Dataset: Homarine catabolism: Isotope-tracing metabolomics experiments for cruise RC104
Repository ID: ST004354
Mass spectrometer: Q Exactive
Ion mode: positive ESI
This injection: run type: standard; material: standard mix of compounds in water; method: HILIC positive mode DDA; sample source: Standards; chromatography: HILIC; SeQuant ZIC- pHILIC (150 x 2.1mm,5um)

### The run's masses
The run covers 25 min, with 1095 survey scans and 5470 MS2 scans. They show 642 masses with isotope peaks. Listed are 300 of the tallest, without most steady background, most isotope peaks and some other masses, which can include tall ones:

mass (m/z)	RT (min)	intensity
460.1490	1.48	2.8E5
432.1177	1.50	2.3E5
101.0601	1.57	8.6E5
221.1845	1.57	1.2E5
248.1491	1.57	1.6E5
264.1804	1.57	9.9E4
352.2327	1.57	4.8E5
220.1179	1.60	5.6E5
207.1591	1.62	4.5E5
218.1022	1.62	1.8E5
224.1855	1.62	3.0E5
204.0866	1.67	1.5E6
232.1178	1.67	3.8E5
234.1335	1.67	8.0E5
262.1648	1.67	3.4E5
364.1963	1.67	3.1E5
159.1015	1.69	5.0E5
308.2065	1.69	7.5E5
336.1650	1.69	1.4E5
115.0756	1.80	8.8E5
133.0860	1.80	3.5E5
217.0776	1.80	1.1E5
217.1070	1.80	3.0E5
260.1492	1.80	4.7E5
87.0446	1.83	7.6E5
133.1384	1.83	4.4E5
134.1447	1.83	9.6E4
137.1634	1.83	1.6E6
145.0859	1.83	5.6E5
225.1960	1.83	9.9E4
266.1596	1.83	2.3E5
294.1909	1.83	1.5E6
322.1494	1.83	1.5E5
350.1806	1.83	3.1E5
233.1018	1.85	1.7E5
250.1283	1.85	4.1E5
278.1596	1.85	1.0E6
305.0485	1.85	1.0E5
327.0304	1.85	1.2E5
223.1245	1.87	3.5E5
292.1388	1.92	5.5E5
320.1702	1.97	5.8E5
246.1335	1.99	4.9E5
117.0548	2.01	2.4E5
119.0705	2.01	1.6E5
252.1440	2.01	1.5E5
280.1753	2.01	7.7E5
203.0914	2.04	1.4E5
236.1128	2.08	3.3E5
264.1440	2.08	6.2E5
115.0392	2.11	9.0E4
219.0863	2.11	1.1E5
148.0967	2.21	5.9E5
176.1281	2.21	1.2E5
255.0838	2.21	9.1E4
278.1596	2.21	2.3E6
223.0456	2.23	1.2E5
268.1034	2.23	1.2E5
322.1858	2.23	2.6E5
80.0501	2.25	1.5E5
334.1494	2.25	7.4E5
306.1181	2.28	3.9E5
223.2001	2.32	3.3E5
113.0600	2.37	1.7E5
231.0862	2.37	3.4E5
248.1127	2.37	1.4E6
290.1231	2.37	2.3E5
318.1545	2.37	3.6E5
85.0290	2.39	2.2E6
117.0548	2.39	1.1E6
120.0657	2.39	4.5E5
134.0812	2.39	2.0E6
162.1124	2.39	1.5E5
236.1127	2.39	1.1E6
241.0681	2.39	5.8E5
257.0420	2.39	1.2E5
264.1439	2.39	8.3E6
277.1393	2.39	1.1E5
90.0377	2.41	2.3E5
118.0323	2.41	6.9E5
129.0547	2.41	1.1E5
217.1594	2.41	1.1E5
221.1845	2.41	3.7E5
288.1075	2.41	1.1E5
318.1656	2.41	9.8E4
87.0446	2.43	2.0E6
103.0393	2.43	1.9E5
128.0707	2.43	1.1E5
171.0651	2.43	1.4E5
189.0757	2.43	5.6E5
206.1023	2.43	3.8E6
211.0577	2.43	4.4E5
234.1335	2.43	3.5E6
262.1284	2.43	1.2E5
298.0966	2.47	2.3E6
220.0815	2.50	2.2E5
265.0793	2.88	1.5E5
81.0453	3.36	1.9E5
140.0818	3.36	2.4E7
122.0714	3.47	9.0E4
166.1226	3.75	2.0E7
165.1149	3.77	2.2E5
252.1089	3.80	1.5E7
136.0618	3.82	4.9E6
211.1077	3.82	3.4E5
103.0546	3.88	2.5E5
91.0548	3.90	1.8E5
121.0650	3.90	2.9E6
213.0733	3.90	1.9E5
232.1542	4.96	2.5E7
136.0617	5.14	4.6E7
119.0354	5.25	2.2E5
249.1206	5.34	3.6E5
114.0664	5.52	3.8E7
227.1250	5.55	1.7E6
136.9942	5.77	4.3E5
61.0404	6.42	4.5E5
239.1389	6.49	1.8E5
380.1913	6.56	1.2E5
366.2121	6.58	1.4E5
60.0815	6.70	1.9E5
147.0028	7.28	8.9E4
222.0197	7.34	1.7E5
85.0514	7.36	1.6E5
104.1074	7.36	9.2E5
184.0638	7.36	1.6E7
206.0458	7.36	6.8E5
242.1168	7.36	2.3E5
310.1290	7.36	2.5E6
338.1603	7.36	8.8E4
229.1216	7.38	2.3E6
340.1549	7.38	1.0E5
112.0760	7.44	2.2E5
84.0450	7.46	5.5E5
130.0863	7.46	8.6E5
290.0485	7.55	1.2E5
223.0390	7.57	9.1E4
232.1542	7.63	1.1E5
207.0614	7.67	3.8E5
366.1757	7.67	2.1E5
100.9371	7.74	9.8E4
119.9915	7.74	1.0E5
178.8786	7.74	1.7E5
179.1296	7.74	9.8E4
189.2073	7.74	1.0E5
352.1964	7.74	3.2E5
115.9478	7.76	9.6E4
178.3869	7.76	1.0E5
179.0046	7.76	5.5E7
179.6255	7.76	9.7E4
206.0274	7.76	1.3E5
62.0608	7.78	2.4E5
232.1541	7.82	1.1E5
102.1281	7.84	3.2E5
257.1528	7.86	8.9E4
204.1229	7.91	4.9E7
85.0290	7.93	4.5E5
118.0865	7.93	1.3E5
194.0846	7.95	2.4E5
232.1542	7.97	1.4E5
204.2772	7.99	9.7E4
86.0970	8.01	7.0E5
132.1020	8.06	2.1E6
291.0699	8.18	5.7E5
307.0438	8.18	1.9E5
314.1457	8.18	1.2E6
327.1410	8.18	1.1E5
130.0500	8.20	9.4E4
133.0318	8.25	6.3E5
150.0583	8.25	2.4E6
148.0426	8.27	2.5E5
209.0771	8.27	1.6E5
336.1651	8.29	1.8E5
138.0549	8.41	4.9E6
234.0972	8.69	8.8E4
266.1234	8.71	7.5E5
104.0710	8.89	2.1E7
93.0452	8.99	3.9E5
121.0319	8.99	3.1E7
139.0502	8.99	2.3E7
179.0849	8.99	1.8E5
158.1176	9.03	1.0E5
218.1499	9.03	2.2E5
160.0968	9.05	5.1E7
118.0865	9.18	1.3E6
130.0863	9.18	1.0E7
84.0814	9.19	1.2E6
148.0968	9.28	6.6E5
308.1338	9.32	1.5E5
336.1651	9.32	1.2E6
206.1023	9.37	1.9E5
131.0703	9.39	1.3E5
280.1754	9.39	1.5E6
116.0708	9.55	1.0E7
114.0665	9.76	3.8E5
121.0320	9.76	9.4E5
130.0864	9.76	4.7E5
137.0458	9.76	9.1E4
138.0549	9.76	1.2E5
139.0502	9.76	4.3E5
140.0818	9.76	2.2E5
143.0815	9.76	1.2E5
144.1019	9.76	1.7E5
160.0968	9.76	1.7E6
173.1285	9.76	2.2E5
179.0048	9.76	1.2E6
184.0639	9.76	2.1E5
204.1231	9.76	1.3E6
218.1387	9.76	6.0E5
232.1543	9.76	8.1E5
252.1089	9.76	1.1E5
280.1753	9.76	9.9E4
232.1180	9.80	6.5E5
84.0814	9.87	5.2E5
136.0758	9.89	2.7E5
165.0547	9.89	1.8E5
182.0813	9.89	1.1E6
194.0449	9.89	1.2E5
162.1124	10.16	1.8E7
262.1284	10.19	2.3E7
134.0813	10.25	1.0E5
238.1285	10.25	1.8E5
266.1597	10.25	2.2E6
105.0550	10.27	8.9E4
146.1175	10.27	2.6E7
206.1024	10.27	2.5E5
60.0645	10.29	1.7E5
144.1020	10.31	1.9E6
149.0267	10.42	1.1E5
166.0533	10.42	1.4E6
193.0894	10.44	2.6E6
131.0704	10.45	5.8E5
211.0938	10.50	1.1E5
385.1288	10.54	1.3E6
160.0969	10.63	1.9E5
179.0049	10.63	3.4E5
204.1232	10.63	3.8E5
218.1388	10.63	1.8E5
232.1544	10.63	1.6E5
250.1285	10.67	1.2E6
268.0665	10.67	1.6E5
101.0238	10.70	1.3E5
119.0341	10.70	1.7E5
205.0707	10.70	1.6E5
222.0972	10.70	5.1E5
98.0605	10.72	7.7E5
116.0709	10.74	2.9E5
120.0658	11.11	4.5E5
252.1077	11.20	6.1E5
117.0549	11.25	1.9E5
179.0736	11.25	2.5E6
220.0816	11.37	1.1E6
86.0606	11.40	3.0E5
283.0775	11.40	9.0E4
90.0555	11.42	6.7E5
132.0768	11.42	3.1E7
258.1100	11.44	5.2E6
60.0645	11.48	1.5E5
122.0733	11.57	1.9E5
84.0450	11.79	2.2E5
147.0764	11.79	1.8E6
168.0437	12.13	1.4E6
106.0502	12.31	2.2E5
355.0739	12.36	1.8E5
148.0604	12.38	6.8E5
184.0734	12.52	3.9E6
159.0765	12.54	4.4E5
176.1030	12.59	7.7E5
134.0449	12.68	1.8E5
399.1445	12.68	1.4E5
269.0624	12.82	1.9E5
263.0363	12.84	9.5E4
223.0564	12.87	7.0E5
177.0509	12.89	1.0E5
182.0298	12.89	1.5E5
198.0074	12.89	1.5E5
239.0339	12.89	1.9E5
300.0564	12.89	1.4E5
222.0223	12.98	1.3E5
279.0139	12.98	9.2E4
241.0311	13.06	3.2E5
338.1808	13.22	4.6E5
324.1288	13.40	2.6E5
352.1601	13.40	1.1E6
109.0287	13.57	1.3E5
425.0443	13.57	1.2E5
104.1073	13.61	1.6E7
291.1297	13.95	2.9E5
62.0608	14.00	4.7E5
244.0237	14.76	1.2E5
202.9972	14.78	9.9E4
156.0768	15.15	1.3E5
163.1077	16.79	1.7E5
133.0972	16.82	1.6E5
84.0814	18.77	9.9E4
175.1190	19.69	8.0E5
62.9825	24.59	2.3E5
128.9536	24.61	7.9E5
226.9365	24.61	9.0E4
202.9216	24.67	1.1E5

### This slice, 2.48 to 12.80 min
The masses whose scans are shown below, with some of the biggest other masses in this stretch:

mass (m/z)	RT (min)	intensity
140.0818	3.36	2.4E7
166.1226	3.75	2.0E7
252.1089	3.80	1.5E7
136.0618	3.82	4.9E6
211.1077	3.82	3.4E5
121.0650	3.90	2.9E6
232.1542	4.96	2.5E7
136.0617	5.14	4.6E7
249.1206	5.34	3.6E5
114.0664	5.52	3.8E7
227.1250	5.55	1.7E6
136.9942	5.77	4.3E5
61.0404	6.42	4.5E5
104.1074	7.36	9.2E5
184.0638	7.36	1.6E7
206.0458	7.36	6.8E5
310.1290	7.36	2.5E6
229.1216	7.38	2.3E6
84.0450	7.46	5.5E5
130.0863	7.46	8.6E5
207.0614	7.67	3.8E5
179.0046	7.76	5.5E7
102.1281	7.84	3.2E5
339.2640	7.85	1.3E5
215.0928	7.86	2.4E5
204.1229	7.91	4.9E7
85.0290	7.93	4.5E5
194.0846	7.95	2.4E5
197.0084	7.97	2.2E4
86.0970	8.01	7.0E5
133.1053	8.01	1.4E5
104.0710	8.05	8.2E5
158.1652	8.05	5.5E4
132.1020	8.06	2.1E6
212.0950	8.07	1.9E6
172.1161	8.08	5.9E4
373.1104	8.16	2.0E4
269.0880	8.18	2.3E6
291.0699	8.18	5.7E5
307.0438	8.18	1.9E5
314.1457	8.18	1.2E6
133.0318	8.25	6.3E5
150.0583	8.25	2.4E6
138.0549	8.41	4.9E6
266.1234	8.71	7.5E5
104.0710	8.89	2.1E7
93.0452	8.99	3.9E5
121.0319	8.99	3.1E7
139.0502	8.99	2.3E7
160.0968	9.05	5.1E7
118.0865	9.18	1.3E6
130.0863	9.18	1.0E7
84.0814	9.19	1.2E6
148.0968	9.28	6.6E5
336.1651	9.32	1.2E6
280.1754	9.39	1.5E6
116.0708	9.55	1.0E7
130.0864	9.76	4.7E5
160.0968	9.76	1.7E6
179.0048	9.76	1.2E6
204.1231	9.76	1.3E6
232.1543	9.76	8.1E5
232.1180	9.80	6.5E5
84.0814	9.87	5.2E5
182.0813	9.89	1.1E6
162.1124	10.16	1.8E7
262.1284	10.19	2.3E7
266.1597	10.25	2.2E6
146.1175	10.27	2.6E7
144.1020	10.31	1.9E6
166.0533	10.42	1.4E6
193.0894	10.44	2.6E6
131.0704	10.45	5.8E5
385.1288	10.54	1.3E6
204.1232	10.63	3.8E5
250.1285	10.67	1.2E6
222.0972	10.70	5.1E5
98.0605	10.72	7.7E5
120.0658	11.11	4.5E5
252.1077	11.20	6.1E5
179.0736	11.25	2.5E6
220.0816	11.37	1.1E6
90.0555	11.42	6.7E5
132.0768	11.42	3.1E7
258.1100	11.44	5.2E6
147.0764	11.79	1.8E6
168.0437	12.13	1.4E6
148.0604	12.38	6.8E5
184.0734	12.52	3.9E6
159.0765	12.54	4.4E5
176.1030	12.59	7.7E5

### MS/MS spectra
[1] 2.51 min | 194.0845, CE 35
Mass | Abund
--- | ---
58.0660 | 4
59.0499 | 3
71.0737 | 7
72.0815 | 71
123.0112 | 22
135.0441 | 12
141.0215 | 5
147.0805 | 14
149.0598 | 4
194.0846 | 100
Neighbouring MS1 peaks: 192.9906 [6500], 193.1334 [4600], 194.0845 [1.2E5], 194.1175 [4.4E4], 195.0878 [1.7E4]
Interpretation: Best ion formula, uncertain: C7H16NO3S+. (p = 0.77).
Peak formulas, by exact mass:
  58.0660 C3H8N+ (C4H8O3S lost)
  72.0815 C4H10N+ (C3H6O3S lost)
  123.0112 C3H7O3S+ (C4H9N lost)
  194.0846 C7H16NO3S+ (precursor)

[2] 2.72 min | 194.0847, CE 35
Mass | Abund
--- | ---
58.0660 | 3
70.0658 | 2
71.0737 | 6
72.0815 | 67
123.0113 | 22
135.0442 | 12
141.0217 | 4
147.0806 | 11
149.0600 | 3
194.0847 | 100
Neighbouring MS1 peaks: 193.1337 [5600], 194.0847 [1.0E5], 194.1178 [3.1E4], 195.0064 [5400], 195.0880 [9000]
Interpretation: Best ion formula, uncertain: C7H16NO3S+. (p = 0.77).
Peak formulas, by exact mass:
  58.0660 C3H8N+ (C4H8O3S lost)
  72.0815 C4H10N+ (C3H6O3S lost)
  123.0113 C3H7O3S+ (C4H9N lost)
  194.0847 C7H16NO3S+ (precursor)

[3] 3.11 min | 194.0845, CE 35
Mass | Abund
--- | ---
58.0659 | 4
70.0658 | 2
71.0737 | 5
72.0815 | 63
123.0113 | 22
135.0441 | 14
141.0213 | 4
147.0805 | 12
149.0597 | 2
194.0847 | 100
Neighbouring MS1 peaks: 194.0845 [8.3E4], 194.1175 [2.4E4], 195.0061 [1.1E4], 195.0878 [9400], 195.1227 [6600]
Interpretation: Best ion formula, uncertain: C7H16NO3S+. (p = 0.77).
Peak formulas, by exact mass:
  58.0659 C3H8N+ (C4H8O3S lost)
  72.0815 C4H10N+ (C3H6O3S lost)
  123.0113 C3H7O3S+ (C4H9N lost)
  194.0847 C7H16NO3S+ (precursor)

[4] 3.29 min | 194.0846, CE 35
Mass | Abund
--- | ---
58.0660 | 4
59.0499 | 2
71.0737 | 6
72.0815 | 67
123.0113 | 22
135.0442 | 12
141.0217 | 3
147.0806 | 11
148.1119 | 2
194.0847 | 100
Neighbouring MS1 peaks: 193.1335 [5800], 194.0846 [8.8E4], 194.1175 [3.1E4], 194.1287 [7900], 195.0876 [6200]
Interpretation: Best ion formula, uncertain: C7H16NO3S+. (p = 0.77).
Peak formulas, by exact mass:
  58.0660 C3H8N+ (C4H8O3S lost)
  72.0815 C4H10N+ (C3H6O3S lost)
  123.0113 C3H7O3S+ (C4H9N lost)
  194.0847 C7H16NO3S+ (precursor)

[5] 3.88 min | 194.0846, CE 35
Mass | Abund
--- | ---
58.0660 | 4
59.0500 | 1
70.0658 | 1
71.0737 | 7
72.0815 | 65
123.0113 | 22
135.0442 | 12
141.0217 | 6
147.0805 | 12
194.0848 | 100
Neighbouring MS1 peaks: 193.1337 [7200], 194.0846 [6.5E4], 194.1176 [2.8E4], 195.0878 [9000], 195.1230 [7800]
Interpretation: Best ion formula, uncertain: C7H16NO3S+. (p = 0.77).
Peak formulas, by exact mass:
  58.0660 C3H8N+ (C4H8O3S lost)
  72.0815 C4H10N+ (C3H6O3S lost)
  123.0113 C3H7O3S+ (C4H9N lost)
  194.0848 C7H16NO3S+ (precursor)

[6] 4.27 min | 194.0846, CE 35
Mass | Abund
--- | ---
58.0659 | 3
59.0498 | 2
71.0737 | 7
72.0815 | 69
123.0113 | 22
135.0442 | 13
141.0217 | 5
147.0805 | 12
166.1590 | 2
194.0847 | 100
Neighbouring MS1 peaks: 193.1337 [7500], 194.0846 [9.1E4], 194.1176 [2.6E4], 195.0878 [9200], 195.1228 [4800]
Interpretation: Best ion formula, uncertain: C7H16NO3S+. (p = 0.77).
Peak formulas, by exact mass:
  58.0659 C3H8N+ (C4H8O3S lost)
  72.0815 C4H10N+ (C3H6O3S lost)
  123.0113 C3H7O3S+ (C4H9N lost)
  194.0847 C7H16NO3S+ (precursor)

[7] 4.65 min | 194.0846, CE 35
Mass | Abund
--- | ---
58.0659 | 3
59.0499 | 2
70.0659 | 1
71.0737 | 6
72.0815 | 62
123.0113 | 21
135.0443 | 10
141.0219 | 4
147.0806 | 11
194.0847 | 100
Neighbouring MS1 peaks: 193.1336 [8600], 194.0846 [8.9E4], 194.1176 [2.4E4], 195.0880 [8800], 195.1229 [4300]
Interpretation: Best ion formula, uncertain: C7H16NO3S+. (p = 0.77).
Peak formulas, by exact mass:
  58.0659 C3H8N+ (C4H8O3S lost)
  72.0815 C4H10N+ (C3H6O3S lost)
  123.0113 C3H7O3S+ (C4H9N lost)
  194.0847 C7H16NO3S+ (precursor)

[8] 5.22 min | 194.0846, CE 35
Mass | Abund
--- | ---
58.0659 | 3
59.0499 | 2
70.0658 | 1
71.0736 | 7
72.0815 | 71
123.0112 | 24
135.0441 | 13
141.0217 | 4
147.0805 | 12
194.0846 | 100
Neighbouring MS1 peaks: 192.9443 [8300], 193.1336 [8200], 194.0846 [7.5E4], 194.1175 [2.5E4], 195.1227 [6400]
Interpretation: Best ion formula, uncertain: C7H16NO3S+. (p = 0.77).
Peak formulas, by exact mass:
  58.0659 C3H8N+ (C4H8O3S lost)
  72.0815 C4H10N+ (C3H6O3S lost)
  123.0112 C3H7O3S+ (C4H9N lost)
  194.0846 C7H16NO3S+ (precursor)

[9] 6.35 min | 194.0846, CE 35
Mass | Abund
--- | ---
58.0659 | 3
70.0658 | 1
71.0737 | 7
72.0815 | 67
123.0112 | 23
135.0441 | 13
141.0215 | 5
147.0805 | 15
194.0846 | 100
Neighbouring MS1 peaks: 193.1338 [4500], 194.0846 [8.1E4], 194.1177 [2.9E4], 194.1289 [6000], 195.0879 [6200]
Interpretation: Best ion formula, uncertain: C7H16NO3S+. (p = 0.77).
Peak formulas, by exact mass:
  58.0659 C3H8N+ (C4H8O3S lost)
  72.0815 C4H10N+ (C3H6O3S lost)
  123.0112 C3H7O3S+ (C4H9N lost)
  194.0846 C7H16NO3S+ (precursor)

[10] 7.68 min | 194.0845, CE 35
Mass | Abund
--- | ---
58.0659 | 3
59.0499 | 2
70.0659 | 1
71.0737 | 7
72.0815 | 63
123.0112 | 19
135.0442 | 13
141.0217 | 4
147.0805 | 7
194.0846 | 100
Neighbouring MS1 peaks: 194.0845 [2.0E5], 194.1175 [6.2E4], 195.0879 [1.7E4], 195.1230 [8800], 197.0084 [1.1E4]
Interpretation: Best ion formula, uncertain: C7H16NO3S+. (p = 0.77).
Peak formulas, by exact mass:
  58.0659 C3H8N+ (C4H8O3S lost)
  72.0815 C4H10N+ (C3H6O3S lost)
  123.0112 C3H7O3S+ (C4H9N lost)
  194.0846 C7H16NO3S+ (precursor)

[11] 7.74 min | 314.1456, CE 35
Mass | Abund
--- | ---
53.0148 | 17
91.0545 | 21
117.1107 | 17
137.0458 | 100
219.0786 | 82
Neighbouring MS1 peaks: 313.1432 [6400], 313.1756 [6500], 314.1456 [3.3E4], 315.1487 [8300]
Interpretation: Best ion formula, uncertain: C12H20N5O5+. This scan alone may not settle the call. (p = 0.81).
Peak formulas, by exact mass:
  91.0545 C7H7+

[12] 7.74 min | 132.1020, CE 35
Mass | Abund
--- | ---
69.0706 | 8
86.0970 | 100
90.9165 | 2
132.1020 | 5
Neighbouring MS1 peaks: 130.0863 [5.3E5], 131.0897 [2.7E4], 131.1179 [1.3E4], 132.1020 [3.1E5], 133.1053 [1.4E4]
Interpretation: Likely formula C6H13NO2 ([M+H]+, ion C6H14NO2+). (p = 0.86). Class: Carboxylic acids and derivatives.
Ranked candidates for C6H13NO2 [M+H]+:
  0.27 Leucine, CC(C)CC(N)C(=O)O
  0.08 Norleucine, CCCCC(N)C(=O)O
  0.65 other
Peak formulas, by exact mass:
  69.0706 C5H9+ (CH5NO2 lost)
  86.0970 C5H12N+ (CH2O2 lost)
  132.1020 C6H14NO2+ (precursor)

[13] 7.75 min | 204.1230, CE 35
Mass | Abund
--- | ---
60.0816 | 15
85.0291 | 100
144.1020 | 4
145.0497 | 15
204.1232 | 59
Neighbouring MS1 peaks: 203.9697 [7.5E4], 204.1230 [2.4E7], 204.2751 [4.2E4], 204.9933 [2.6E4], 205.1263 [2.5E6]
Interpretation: The ion is C9H18NO4+. (p = 1.00). Class: Carboxylic acids and derivatives.
Peak formulas, by exact mass:
  60.0816 C3H10N+ (C6H8O4 lost)
  85.0291 C4H5O2+ (C5H13NO2 lost)
  144.1020 C7H14NO2+ (C2H4O2 lost)
  145.0497 C6H9O4+ (C3H9N lost)
  204.1232 C9H18NO4+ (precursor)

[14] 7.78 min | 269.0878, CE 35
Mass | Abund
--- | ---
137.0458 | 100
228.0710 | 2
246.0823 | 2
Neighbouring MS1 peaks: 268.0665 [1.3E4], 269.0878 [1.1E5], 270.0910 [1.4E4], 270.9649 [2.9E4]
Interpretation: The ion is C10H13N4O5+. (p = 0.99).
Ranked candidates for C10H12N4O5 [M+H]+:
  0.07 Inosine, O=c1nc[nH]c2c1ncn2C1OC(CO)C(O)C1O
  0.06 Allopurinol riboside, OCC1OC(n2ncc3c(O)ncnc32)C(O)C1O
  0.87 other
Peak formulas, by exact mass:
  137.0458 C5H5N4O+ (C5H8O4 lost)

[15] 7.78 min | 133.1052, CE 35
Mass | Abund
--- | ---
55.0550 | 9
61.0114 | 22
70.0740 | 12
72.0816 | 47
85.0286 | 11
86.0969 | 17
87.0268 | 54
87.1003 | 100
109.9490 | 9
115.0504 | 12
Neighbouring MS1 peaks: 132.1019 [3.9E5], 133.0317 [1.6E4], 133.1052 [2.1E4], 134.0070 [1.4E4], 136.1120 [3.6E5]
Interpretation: The ion is C6H14NO2+. The selected precursor is its M+1 isotope peak.

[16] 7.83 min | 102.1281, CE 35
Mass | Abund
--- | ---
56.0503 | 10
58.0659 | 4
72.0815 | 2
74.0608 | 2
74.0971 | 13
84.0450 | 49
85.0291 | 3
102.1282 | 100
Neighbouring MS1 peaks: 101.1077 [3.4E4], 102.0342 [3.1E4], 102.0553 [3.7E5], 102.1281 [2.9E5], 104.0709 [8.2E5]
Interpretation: Best ion formula, uncertain: C6H16N+. The call may need more than this one scan. The spectrum may be mixed.

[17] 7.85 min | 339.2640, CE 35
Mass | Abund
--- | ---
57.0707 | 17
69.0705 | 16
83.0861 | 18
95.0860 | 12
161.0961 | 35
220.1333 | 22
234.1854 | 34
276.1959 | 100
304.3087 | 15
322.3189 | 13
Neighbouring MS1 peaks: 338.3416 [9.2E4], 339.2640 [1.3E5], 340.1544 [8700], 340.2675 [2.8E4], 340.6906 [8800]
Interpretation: Fragments with one fitting formula: 95.0860 C7H11+, 83.0861 C6H11+, 69.0705 C5H9+.

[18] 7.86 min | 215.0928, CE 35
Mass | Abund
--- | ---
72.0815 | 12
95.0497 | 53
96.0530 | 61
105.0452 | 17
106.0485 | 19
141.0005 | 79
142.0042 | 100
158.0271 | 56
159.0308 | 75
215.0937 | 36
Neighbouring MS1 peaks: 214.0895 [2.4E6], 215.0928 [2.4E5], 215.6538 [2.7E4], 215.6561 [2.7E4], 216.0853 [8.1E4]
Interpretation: Losses from the precursor: C4H8 to 159.0308. Fragments with one fitting formula: 105.0452 C6H5N2+, 95.0497 C6H7O+.

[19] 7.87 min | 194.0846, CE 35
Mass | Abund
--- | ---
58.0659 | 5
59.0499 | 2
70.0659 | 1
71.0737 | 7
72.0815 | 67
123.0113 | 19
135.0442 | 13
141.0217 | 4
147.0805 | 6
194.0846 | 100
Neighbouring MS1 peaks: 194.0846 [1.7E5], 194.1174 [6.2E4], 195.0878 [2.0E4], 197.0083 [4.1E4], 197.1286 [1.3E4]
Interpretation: Best ion formula, uncertain: C7H16NO3S+. (p = 0.77).
Peak formulas, by exact mass:
  58.0659 C3H8N+ (C4H8O3S lost)
  72.0815 C4H10N+ (C3H6O3S lost)
  123.0113 C3H7O3S+ (C4H9N lost)
  194.0846 C7H16NO3S+ (precursor)

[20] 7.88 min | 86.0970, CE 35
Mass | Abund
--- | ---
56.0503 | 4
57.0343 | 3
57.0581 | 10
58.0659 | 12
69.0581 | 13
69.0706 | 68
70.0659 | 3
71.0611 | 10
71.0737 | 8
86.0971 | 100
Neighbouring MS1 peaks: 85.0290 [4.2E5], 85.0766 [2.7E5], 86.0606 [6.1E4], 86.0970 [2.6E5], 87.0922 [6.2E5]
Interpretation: Appears at about the same time as scan 12, whose fragments include this mass, so it may be a piece broken off in the ion source. Going by this scan only: Losses from the precursor: NH3 to 69.0706, C2H4 to 58.0659.

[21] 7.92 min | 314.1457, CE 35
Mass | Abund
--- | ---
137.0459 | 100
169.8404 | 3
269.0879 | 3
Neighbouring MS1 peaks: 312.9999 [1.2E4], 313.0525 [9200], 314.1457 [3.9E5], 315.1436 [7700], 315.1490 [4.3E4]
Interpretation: Best ion formula, uncertain: C12H20N5O5+. (p = 0.82).
Peak formulas, by exact mass:
  137.0459 C5H5N4O+ (C7H15NO4 lost)

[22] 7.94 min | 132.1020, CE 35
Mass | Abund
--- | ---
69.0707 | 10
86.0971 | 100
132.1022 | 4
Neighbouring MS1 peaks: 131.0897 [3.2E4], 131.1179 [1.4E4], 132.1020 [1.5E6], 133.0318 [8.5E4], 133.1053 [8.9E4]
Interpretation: [M+H]+ of C6H13NO2; a weak lead is Isoleucine, CCC(C)C(N)C(=O)O or something close to it. (p = 0.53). Class: Carboxylic acids and derivatives.
Peak formulas, by exact mass:
  69.0707 C5H9+ (CH5NO2 lost)
  86.0971 C5H12N+ (CH2O2 lost)
  132.1022 C6H14NO2+ (precursor)

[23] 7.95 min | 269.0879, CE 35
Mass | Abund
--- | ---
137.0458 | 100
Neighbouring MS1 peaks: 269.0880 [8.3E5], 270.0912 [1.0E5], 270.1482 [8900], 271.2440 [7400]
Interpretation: Likely formula C10H12N4O5 ([M+H]+, ion C10H13N4O5+). (p = 0.71).
Ranked candidates for C10H12N4O5 [M+H]+:
  0.34 Inosine, O=c1nc[nH]c2c1ncn2C1OC(CO)C(O)C1O
  0.06 Allopurinol riboside, OCC1OC(n2ncc3c(O)ncnc32)C(O)C1O
  0.60 other
Peak formulas, by exact mass:
  137.0458 C5H5N4O+ (C5H8O4 lost)

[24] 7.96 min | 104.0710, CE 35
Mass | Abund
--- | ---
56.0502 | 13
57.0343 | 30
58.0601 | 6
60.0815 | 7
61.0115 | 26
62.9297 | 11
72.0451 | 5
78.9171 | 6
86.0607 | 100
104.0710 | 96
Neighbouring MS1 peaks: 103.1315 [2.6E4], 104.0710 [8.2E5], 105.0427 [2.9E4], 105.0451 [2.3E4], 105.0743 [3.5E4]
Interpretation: Tentatively 3-aminoisobutanoic acid, CC(CN)C(=O)O (C4H9NO2, [M+H]+). (p = 0.59).
Ranked candidates for C4H9NO2 [M+H]+:
  0.59 3-aminoisobutanoic acid, CC(CN)C(=O)O
  0.41 other
Peak formulas, by exact mass:
  56.0502 C3H6N+ (CH4O2 lost)
  57.0343 C3H5O+ (CH5NO lost)
  60.0815 C3H10N+ (CO2 lost)
  72.0451 C3H6NO+ (CH4O lost)
  86.0607 C4H8NO+ (H2O lost)
  104.0710 C4H10NO2+ (precursor)

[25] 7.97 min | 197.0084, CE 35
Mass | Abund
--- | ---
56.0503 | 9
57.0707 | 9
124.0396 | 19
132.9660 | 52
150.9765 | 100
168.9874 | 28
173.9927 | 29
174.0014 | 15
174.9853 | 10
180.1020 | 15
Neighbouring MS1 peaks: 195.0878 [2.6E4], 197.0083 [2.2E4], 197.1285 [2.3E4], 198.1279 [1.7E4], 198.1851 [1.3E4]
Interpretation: Reads as inorganic or metal-containing ion. (p = 0.80) The spectrum may be mixed.

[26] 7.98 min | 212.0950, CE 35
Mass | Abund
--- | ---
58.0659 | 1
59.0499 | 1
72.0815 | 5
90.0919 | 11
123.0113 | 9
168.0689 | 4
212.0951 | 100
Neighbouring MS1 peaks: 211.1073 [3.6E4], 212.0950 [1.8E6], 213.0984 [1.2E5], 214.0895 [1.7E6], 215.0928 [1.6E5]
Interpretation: The ion is C7H18NO4S+. (p = 1.00). Class: Organic sulfonic acids and derivatives.
Peak formulas, by exact mass:
  58.0659 C3H8N+ (C4H10O4S lost)
  59.0499 C3H7O+ (C4H11NO3S lost)
  72.0815 C4H10N+ (C3H8O4S lost)
  90.0919 C4H12NO+ (C3H6O3S lost)
  123.0113 C3H7O3S+ (C4H11NO lost)
  168.0689 C5H14NO3S+ (C2H4O lost)
  212.0951 C7H18NO4S+ (precursor)

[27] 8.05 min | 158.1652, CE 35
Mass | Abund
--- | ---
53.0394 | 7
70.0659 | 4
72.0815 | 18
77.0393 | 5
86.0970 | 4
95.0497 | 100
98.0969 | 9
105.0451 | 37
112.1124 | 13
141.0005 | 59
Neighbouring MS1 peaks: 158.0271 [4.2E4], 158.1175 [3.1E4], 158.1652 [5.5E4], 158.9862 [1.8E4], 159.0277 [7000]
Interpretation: Best ion formula, uncertain: C8H20N3+. The call may need more than this one scan. Some main peaks are unassigned, so the spectrum may be mixed. The spectrum may be mixed.

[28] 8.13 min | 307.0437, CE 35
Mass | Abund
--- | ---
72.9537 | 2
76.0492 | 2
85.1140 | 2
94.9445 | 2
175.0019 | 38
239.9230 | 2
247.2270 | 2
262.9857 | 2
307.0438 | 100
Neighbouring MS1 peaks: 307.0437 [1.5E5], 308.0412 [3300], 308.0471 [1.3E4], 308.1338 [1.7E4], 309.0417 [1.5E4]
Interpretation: Comes out with scan 23, and together they fit one molecule, C10H12N4O5, as [M+H]+ there and [M+K]+ here. So this ion is probably C10H12KN4O5+.
Peak formulas, by exact mass:
  175.0019 C5H4KN4O+ (C5H8O4 lost)
  307.0438 C10H12KN4O5+ (precursor)

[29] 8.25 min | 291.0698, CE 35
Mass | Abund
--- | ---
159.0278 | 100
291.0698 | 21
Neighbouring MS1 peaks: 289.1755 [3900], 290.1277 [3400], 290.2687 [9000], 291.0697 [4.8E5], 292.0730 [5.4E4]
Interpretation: This mass peaks at the same time as that of scan 23, and the two masses fit one molecule, C10H12N4O5, as [M+H]+ there and [M+Na]+ here. The ion is then C10H12N4NaO5+.
Ranked candidates for C10H12N4O5 [M+Na]+:
  0.41 Inosine, O=c1nc[nH]c2c1ncn2C1OC(CO)C(O)C1O
  0.59 other
Peak formulas, by exact mass:
  159.0278 C5H4N4NaO+ (C5H8O4 lost)
  291.0698 C10H12N4NaO5+ (precursor)

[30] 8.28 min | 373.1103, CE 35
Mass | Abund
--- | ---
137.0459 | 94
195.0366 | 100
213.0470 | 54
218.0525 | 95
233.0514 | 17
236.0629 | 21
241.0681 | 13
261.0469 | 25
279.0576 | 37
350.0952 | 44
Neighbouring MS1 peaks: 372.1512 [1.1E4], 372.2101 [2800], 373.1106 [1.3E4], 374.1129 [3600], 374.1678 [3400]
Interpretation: Losses from the precursor: C5H8O4 to 241.0681. Formula candidates: C12H17N6O8+, score 0.52. If right, neutral C12H16N6O8, [M+H]+. Assuming C12H17N6O8+: assigned ions: 279.0576 C7H11N4O8+, 261.0469 C7H9N4O7+, 236.0629 C5H10N5O6+, 218.0525 C5H8N5O5+, 137.0459 C5H5N4O+.

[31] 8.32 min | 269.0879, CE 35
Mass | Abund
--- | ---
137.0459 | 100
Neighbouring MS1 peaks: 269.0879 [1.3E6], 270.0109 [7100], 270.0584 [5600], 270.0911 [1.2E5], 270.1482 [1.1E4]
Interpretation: The ion is C10H13N4O5+. This scan alone may not settle the call. (p = 0.98).
Ranked candidates for C10H12N4O5 [M+H]+:
  0.13 Inosine, O=c1nc[nH]c2c1ncn2C1OC(CO)C(O)C1O
  0.06 Allopurinol riboside, OCC1OC(n2ncc3c(O)ncnc32)C(O)C1O
  0.81 other
Peak formulas, by exact mass:
  137.0459 C5H5N4O+ (C5H8O4 lost)

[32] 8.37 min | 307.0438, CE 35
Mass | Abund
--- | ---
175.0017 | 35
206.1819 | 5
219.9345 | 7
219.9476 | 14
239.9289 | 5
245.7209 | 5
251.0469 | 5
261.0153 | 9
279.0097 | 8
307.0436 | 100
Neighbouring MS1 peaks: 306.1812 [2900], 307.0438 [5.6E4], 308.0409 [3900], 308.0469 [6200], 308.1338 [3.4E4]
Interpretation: This mass peaks at the same time as that of scan 23, and the two masses fit one molecule, C10H12N4O5, as [M+H]+ there and [M+K]+ here. That would make the ion C10H12KN4O5+.

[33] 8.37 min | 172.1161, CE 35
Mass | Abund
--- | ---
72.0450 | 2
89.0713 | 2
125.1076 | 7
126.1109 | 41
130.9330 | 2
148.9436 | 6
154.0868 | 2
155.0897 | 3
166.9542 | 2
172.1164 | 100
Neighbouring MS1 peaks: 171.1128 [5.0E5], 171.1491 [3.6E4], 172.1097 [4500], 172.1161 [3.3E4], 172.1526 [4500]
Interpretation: The ion is C8H15N2O2+. The selected precursor is its M+1 isotope peak.

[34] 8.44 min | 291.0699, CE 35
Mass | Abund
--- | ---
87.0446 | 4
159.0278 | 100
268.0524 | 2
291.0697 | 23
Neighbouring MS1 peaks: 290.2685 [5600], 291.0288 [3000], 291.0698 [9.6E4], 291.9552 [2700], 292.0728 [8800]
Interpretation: This mass peaks at the same time as that of scan 23, and together they fit one molecule, C10H12N4O5, as [M+H]+ there and [M+Na]+ here. Likely Inosine, O=c1nc[nH]c2c1ncn2C1OC(CO)C(O)C1O (C10H12N4O5, [M+Na]+). This scan alone may not settle the call. (p = 0.72).
Ranked candidates for C10H12N4O5 [M+Na]+:
  0.72 Inosine, O=c1nc[nH]c2c1ncn2C1OC(CO)C(O)C1O
  0.04 O=C1N=CN=C2C1C=NN2C1OC(CO)C(O)C1O
  0.24 other
Peak formulas, by exact mass:
  87.0446 C4H7O2+
  159.0278 C5H4N4NaO+ (C5H8O4 lost)
  291.0697 C10H12N4NaO5+ (precursor)

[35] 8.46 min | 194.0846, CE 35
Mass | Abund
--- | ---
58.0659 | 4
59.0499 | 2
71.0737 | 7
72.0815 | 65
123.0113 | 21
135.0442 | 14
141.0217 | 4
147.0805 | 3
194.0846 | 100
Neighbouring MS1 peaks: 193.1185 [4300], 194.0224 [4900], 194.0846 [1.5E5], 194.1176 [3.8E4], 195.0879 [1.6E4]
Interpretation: Best ion formula, uncertain: C7H16NO3S+. (p = 0.77).
Peak formulas, by exact mass:
  58.0659 C3H8N+ (C4H8O3S lost)
  72.0815 C4H10N+ (C3H6O3S lost)
  123.0113 C3H7O3S+ (C4H9N lost)
  194.0846 C7H16NO3S+ (precursor)

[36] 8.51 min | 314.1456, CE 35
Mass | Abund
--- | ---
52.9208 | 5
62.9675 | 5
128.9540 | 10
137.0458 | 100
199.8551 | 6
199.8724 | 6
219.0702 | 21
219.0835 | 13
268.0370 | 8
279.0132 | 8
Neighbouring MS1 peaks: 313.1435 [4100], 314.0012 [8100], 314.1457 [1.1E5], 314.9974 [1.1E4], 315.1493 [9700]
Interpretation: Fragments with one fitting formula: 137.0458 C5H5N4O+. Formula candidates: C12H20N5O5+, score 0.16.

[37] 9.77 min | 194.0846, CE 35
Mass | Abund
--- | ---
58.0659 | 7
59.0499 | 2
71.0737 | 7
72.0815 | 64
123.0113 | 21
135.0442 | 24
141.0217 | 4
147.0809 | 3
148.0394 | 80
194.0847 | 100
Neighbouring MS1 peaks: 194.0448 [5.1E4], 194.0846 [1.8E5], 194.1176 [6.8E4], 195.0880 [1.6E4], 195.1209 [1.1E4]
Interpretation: Best ion formula, uncertain: C7H16NO3S+.

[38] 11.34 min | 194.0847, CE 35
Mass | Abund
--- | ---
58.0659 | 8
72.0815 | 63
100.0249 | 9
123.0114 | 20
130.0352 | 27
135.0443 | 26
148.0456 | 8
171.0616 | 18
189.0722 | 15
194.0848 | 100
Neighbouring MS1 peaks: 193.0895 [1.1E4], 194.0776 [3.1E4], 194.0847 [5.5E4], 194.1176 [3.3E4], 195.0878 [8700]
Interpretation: Best ion formula, uncertain: C7H16NO3S+. This scan alone may not settle the call. The spectrum may be mixed.

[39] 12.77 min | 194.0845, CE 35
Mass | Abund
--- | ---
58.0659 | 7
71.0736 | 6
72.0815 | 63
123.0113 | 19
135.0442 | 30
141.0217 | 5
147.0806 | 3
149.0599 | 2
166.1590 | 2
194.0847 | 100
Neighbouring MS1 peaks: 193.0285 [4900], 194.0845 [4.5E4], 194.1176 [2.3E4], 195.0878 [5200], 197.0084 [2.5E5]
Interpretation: Best ion formula, uncertain: C7H16NO3S+. (p = 0.77).
Peak formulas, by exact mass:
  58.0659 C3H8N+ (C4H8O3S lost)
  72.0815 C4H10N+ (C3H6O3S lost)
  123.0113 C3H7O3S+ (C4H9N lost)
  194.0847 C7H16NO3S+ (precursor)

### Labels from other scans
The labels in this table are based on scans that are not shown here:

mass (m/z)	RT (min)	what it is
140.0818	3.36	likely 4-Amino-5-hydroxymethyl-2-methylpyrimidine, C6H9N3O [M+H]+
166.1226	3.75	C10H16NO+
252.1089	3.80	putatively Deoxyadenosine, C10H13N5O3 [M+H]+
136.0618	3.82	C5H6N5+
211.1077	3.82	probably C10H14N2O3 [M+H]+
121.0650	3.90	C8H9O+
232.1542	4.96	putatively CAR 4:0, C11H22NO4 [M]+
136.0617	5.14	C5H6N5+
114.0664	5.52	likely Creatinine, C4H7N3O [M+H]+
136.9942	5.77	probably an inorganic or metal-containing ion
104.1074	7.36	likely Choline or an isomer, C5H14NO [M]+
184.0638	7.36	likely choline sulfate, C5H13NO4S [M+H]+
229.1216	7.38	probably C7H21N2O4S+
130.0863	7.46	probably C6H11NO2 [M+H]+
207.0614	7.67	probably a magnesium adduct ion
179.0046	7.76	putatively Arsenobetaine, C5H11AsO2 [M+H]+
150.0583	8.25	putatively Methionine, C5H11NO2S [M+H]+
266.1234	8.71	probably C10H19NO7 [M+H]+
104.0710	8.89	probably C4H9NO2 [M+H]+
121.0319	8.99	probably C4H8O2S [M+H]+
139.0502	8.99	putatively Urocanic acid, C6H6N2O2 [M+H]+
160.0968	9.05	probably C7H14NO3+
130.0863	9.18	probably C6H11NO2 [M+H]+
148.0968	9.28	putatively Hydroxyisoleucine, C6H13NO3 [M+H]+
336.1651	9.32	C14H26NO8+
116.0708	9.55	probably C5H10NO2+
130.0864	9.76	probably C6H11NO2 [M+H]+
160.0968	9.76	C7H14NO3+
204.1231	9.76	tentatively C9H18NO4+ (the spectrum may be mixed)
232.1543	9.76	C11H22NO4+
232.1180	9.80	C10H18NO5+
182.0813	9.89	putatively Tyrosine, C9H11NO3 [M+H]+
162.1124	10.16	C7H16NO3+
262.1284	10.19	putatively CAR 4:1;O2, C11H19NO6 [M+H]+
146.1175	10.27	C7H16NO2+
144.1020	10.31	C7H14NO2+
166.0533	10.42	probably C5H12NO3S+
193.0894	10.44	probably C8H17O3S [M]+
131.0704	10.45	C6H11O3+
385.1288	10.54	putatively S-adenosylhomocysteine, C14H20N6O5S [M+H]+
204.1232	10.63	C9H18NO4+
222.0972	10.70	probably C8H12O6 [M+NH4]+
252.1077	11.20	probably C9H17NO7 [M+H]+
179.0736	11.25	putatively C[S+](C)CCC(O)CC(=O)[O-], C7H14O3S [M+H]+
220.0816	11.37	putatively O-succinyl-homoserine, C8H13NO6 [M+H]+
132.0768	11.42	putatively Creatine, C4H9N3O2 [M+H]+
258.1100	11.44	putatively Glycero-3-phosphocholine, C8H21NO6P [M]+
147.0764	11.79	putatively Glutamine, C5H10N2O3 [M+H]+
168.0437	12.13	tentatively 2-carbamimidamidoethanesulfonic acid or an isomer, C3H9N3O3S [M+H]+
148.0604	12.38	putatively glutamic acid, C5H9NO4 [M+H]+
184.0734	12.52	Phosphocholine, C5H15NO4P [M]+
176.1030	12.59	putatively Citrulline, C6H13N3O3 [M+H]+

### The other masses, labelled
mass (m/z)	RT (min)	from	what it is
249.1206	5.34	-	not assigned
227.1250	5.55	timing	probably [2M+H]+ of the molecule that gives 114.0664 (likely Creatinine)
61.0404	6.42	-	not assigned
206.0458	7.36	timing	probably [M+Na]+ of the molecule that gives 184.0638 (likely choline sulfate)
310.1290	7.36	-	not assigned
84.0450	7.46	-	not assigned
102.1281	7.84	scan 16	tentatively C6H16N+ (the spectrum may be mixed)
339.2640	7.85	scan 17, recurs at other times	not assigned (perhaps background, or a peak's tail)
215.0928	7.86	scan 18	not assigned
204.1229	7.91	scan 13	C9H18NO4+
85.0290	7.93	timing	probably an in-source fragment of the molecule that gives 204.1229 (C9H18NO4+)
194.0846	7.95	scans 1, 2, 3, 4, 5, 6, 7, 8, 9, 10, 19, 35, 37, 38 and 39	tentatively C7H16NO3S+
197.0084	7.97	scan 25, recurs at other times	probably an inorganic or metal-containing ion (perhaps background, or a peak's tail)
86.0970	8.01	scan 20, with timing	probably an in-source fragment of the molecule that gives 132.1020 (tentatively Isoleucine or an isomer)
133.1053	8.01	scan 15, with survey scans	probably an isotope peak of 132.1020
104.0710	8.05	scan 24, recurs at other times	tentatively 3-aminoisobutanoic acid, C4H9NO2 [M+H]+ (perhaps background, or a peak's tail)
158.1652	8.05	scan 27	tentatively C8H20N3+ (the spectrum may be mixed)
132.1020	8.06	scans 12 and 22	tentatively Isoleucine or an isomer, C6H13NO2 [M+H]+
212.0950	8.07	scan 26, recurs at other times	C7H18NO4S+ (perhaps background, or a peak's tail)
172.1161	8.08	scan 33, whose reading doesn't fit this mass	not assigned
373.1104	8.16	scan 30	not assigned
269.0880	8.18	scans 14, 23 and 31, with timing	probably [M+H]+ of the molecule that gives 291.0699 (likely Inosine)
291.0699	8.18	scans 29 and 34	likely Inosine, C10H12N4O5 [M+Na]+
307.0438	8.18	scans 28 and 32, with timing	probably [M+K]+ of the molecule that gives 291.0699 (likely Inosine)
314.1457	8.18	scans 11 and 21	tentatively C12H20N5O5+
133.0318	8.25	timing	probably [M+H-NH3]+ of the molecule that gives 150.0583 (putatively Methionine)
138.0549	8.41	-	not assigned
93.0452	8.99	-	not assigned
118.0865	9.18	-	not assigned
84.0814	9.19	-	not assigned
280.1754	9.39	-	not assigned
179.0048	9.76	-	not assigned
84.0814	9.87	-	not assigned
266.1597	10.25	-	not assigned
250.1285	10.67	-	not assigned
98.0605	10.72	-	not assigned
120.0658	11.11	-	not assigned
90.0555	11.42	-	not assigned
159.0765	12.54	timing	probably [M+H-NH3]+ of the molecule that gives 176.1030 (putatively Citrulline)

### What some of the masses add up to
- At 5.52 min, 2 masses probably come from one molecule, likely Creatinine (C4H7N3O): 114.0664 [M+H]+ and 227.1250 [2M+H]+.
- At 7.36 min, 2 masses probably come from one molecule, likely choline sulfate (C5H13NO4S): 184.0638 [M+H]+ and 206.0458 [M+Na]+.
- At 8.06 min, 2 masses probably come from one molecule, tentatively Isoleucine or an isomer (C6H13NO2): 132.1020 [M+H]+ and 86.0970 fragment.
- At 8.18 min, 3 masses probably come from one molecule, likely Inosine (C10H12N4O5): 291.0699 [M+Na]+, 269.0880 [M+H]+ and 307.0438 [M+K]+.
- At 8.25 min, 2 masses probably come from one molecule, putatively Methionine (C5H11NO2S): 150.0583 [M+H]+ and 133.0318 [M+H-NH3]+.
- At 12.59 min, 2 masses probably come from one molecule, putatively Citrulline (C6H13N3O3): 176.1030 [M+H]+ and 159.0765 [M+H-NH3]+.